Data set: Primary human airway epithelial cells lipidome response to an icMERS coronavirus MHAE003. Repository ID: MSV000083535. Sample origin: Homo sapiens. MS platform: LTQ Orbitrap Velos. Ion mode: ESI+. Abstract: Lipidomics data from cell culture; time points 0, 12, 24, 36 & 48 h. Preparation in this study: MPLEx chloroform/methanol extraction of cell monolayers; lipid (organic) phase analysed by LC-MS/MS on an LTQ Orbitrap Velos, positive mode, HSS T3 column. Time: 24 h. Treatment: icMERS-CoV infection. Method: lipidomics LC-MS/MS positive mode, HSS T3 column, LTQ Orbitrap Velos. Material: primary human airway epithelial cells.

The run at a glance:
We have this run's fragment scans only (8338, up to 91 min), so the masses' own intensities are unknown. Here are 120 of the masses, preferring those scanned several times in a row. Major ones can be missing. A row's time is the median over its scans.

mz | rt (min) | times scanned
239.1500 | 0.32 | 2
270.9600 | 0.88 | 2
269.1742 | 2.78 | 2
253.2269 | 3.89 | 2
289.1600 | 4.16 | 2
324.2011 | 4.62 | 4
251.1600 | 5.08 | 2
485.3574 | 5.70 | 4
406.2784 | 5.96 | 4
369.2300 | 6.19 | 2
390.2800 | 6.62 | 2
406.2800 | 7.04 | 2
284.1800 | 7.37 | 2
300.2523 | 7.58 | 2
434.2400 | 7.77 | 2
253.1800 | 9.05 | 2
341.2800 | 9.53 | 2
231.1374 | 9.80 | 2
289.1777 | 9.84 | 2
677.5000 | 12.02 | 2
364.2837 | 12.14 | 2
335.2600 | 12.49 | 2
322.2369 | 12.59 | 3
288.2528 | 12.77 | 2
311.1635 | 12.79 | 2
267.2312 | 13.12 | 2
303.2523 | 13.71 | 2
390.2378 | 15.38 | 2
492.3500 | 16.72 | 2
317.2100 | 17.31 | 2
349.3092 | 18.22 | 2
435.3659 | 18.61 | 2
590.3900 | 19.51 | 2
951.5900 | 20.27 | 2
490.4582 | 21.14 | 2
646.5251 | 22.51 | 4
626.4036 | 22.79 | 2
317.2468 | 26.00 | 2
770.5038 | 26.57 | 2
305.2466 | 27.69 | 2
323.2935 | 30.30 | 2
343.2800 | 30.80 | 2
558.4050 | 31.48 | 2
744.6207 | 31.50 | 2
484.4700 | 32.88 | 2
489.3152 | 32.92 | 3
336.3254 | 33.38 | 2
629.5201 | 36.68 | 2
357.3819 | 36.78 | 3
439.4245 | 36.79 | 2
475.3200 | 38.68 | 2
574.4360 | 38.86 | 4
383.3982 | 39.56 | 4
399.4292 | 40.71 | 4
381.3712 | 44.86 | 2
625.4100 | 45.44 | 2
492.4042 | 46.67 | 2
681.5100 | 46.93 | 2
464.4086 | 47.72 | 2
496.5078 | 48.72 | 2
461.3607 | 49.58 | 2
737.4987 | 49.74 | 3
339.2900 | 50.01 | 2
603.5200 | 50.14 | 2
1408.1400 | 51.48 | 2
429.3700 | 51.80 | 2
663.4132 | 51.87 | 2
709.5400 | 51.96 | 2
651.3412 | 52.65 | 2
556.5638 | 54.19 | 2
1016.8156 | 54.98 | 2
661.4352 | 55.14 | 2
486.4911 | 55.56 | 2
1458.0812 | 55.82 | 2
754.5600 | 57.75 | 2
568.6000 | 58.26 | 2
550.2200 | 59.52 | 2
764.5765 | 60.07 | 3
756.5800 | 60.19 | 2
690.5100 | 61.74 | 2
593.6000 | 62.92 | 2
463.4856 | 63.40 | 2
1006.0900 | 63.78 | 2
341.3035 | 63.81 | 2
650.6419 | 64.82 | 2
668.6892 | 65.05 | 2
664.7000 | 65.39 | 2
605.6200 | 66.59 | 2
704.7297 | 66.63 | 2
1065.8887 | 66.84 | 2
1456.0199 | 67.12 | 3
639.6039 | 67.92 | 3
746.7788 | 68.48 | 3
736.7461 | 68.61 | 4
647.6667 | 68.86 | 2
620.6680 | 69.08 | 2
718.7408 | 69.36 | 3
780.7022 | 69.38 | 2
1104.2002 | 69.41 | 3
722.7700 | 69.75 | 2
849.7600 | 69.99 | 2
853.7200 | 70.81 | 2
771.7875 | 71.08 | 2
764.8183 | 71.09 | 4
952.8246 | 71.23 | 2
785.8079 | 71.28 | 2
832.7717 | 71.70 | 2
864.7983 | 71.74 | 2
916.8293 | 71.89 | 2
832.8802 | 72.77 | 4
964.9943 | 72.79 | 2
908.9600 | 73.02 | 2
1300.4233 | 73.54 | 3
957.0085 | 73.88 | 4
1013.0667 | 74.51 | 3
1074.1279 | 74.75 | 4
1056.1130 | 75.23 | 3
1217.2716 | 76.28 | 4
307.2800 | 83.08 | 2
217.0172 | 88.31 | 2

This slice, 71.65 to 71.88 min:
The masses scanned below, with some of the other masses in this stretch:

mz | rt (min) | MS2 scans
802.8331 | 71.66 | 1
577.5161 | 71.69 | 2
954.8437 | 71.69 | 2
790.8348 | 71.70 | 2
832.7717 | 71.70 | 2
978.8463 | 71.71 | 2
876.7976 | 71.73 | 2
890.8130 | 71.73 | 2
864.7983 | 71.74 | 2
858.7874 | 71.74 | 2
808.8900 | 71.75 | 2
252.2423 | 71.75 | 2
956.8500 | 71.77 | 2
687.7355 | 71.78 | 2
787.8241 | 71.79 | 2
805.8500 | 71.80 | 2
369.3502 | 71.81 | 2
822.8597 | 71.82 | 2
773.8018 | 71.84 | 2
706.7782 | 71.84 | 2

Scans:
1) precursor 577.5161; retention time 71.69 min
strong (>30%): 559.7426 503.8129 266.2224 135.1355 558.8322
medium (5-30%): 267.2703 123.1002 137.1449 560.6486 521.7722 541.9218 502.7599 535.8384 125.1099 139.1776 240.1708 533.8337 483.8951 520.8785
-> Composition C37H69O4+; not identified further. A better scan would help confirm this.

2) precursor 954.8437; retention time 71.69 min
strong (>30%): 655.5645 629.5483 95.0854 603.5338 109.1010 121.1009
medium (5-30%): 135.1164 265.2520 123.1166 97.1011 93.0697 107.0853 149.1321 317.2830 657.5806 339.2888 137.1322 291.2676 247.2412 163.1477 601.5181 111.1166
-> [M+NH4]+ of TG 58:5, C61H108O6 (rule-based lipid annotation). Only the total of carbons and double bonds is known.
Peak formulas, by exact mass:
- 93.0697: C7H9+
- 95.0854: C7H11+
- 97.1011: C7H13+
- 107.0853: C8H11+
- 109.1010: C8H13+
- 111.1166: C8H15+
- 121.1009: C9H13+
- 123.1166: C9H15+
- 135.1164: C10H15+
- 137.1322: C10H17+
- 149.1321: C11H17+
- 163.1477: C12H19+
- 247.2412: C18H31+
- 265.2520: C18H33O+
- 291.2676: C20H35O+
- 317.2830: C22H37O+
- 339.2888: C21H39O3+
- 601.5181: C39H69O4+
- 603.5338: C39H71O4+
- 629.5483: C41H73O4+
- 655.5645: C43H75O4+
- 657.5806: C43H77O4+

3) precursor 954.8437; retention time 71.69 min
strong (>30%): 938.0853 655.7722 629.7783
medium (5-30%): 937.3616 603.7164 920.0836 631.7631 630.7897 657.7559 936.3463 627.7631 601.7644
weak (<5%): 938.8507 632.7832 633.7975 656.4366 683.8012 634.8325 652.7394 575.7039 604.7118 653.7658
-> Tentative composition C61H112NO6+. Some main peaks are unassigned, so the spectrum may be mixed.

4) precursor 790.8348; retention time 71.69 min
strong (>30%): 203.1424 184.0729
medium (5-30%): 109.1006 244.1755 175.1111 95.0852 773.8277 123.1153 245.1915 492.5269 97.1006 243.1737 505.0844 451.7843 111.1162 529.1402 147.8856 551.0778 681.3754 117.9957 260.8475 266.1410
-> Small ions: 111.1162 C8H15+, 109.1006 C8H13+, 97.1006 C7H13+, 95.0852 C7H11+.

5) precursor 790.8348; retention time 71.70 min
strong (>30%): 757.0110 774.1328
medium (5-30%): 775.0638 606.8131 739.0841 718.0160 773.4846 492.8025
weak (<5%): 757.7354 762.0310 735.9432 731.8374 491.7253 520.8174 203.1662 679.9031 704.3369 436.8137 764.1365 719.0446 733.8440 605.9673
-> Tentative composition C53H108NO2+. A better scan would help confirm this. Some main peaks are unassigned, so the spectrum may be mixed.

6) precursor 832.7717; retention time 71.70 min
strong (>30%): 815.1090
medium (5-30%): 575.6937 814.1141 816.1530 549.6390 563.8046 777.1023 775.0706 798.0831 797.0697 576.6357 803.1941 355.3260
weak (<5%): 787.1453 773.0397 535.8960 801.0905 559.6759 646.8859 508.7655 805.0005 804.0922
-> Tentative composition C53H102NO5+. A better scan would help confirm this.

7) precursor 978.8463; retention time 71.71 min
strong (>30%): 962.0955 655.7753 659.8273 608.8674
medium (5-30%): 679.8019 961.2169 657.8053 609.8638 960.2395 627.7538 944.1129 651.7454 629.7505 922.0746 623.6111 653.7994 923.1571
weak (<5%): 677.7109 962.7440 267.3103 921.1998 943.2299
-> Tentative composition C63H112NO6+.

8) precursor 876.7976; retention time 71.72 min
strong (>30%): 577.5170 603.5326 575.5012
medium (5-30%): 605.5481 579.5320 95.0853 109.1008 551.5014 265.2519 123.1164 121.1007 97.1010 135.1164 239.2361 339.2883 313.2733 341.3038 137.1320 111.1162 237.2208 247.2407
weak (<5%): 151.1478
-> triacylglycerol; TG 52:2; C55H102O6; [M+NH4]+.
Peak formulas, by exact mass:
- 95.0853: C7H11+
- 97.1010: C7H13+
- 109.1008: C8H13+
- 111.1162: C8H15+
- 121.1007: C9H13+
- 123.1164: C9H15+
- 135.1164: C10H15+
- 137.1320: C10H17+
- 151.1478: C11H19+
- 237.2208: C16H29O+
- 239.2361: C16H31O+
- 247.2407: C18H31+
- 265.2519: C18H33O+
- 313.2733: C19H37O3+
- 339.2883: C21H39O3+
- 341.3038: C21H41O3+
- 551.5014: C35H67O4+
- 575.5012: C37H67O4+
- 577.5170: C37H69O4+
- 579.5320: C37H71O4+
- 603.5326: C39H71O4+
- 605.5481: C39H73O4+

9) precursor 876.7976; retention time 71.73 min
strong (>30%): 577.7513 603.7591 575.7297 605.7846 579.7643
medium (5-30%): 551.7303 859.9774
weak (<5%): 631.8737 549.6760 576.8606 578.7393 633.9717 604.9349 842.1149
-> Tentative composition C55H106NO6+.

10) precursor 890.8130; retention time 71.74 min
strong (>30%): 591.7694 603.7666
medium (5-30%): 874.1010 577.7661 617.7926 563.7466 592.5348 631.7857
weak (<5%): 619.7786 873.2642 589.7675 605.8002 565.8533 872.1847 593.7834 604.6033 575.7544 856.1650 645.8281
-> Composition C56H108NO6+; not identified further. A better scan would help confirm this.

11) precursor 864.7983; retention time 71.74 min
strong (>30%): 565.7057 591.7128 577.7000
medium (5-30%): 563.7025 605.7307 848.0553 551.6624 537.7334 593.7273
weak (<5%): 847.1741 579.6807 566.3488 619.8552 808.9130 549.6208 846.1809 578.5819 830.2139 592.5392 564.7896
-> Tentative composition C54H106NO6+.

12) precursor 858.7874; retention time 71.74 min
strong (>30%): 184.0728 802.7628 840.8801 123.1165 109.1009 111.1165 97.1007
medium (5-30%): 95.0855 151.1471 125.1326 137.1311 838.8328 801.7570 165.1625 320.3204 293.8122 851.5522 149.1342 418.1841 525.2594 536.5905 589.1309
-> Small ions: 125.1326 C9H17+, 123.1165 C9H15+, 111.1165 C8H15+, 109.1009 C8H13+, 97.1007 C7H13+, 95.0855 C7H11+.

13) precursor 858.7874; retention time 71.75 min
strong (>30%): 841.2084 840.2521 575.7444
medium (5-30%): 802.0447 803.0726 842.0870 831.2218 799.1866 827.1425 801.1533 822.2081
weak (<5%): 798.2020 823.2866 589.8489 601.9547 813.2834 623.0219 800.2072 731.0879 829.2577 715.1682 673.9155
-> Tentative composition C55H104NO5+. A better scan would help confirm this.

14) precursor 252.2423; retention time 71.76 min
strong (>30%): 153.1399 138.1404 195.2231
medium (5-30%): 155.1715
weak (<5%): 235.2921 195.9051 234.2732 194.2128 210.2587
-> Tentative composition C15H30N3+. A better scan would help confirm this.

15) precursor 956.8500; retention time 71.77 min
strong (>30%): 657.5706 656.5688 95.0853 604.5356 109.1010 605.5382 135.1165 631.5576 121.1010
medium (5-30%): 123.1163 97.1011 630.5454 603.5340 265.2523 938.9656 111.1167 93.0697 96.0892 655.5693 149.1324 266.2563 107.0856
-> Tentative composition C61H112NO6+. What was isolated is the M+2 isotope of that ion. Confidence 0.58.

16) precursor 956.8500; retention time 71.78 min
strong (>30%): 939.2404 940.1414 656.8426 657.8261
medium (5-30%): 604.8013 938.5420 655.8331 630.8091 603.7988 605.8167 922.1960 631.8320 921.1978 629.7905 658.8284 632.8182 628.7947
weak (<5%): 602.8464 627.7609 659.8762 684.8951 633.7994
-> Tentative composition C61H112NO6+. What was isolated is the M+2 isotope of that ion.

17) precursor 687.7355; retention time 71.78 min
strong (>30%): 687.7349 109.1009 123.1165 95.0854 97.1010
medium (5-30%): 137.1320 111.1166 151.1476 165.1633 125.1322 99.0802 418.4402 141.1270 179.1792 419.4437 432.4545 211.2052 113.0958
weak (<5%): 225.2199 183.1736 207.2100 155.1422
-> Tentative formulas, best first: C48H95O+, score 0.65. If right, neutral C48H94O, [M+H]+. Under C48H95O+: fragments: 225.2199 C15H29O+, 211.2052 C14H27O+, 207.2100 C15H27+, 183.1736 C12H23O+, 179.1792 C13H23+, 165.1633 C12H21+, 155.1422 C10H19O+, 151.1476 C11H19+, 141.1270 C9H17O+, 137.1320 C10H17+, 125.1322 C9H17+, 123.1165 C9H15+, 113.0958 C7H13O+, 111.1166 C8H15+, 109.1009 C8H13+, 99.0802 C6H11O+, 97.1010 C7H13+, 95.0854 C7H11+.

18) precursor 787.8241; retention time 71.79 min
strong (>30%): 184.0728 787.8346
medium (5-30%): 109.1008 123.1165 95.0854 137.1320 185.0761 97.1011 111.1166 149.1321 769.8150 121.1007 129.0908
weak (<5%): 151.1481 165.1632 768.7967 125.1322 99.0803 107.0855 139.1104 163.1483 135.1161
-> Small ions: 149.1321 C11H17+, 137.1320 C10H17+, 123.1165 C9H15+, 121.1007 C9H13+, 111.1166 C8H15+, 109.1008 C8H13+, 97.1011 C7H13+, 95.0854 C7H11+.

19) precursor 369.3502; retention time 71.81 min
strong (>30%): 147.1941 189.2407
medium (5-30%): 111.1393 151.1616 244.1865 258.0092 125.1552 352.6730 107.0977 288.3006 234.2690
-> Composition C27H45+; not identified further. A better scan would help confirm this. Some main peaks are unassigned, so the spectrum may be mixed.

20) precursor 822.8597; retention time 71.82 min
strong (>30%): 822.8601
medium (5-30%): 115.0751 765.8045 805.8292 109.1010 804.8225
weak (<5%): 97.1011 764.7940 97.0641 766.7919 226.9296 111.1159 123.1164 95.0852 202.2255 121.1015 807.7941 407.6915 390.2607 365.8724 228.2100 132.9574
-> Small ions: 123.1164 C9H15+, 121.1015 C9H13+, 111.1159 C8H15+, 109.1010 C8H13+, 97.1011 C7H13+, 95.0852 C7H11+.

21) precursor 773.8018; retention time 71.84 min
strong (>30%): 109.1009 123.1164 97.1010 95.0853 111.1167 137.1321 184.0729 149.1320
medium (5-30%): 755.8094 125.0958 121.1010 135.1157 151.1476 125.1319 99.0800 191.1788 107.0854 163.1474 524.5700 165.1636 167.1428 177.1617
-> Small ions: 165.1636 C12H21+, 163.1474 C12H19+, 151.1476 C11H19+, 149.1320 C11H17+, 137.1321 C10H17+, 125.1319 C9H17+, 123.1164 C9H15+, 121.1010 C9H13+, 111.1167 C8H15+, 109.1009 C8H13+, 107.0854 C8H11+, 97.1010 C7H13+, 95.0853 C7H11+.

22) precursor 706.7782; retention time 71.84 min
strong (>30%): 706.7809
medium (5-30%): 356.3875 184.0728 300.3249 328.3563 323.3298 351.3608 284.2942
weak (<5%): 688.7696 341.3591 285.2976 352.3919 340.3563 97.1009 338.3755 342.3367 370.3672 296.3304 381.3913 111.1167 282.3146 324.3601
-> Losses from the precursor: H2O to 688.7696. Small ions: 111.1167 C8H15+, 97.1009 C7H13+.

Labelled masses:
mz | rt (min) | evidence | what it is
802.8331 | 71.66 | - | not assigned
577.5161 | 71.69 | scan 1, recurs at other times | probably C37H69O4+ (perhaps background, or a peak's tail)
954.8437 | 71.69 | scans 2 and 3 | TG 58:5, C61H108O6 [M+NH4]+
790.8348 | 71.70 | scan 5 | tentatively C53H108NO2+ (the spectrum may be mixed)
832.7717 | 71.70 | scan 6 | tentatively C53H102NO5+
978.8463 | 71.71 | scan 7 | tentatively C63H112NO6+
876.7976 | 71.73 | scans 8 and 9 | TG 52:2, C55H102O6 [M+NH4]+
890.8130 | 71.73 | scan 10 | probably C56H108NO6+
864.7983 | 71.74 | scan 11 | tentatively C54H106NO6+
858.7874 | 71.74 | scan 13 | tentatively C55H104NO5+
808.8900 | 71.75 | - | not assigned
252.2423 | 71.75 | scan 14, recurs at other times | tentatively C15H30N3+ (perhaps background, or a peak's tail)
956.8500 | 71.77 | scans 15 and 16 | perhaps an isotope peak of C61H112NO6+
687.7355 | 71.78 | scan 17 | not assigned
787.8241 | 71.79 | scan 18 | not assigned
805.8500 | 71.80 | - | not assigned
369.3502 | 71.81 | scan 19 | probably C27H45+ (the spectrum may be mixed)
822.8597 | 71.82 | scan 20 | not assigned
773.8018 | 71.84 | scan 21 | not assigned
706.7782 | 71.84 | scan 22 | not assigned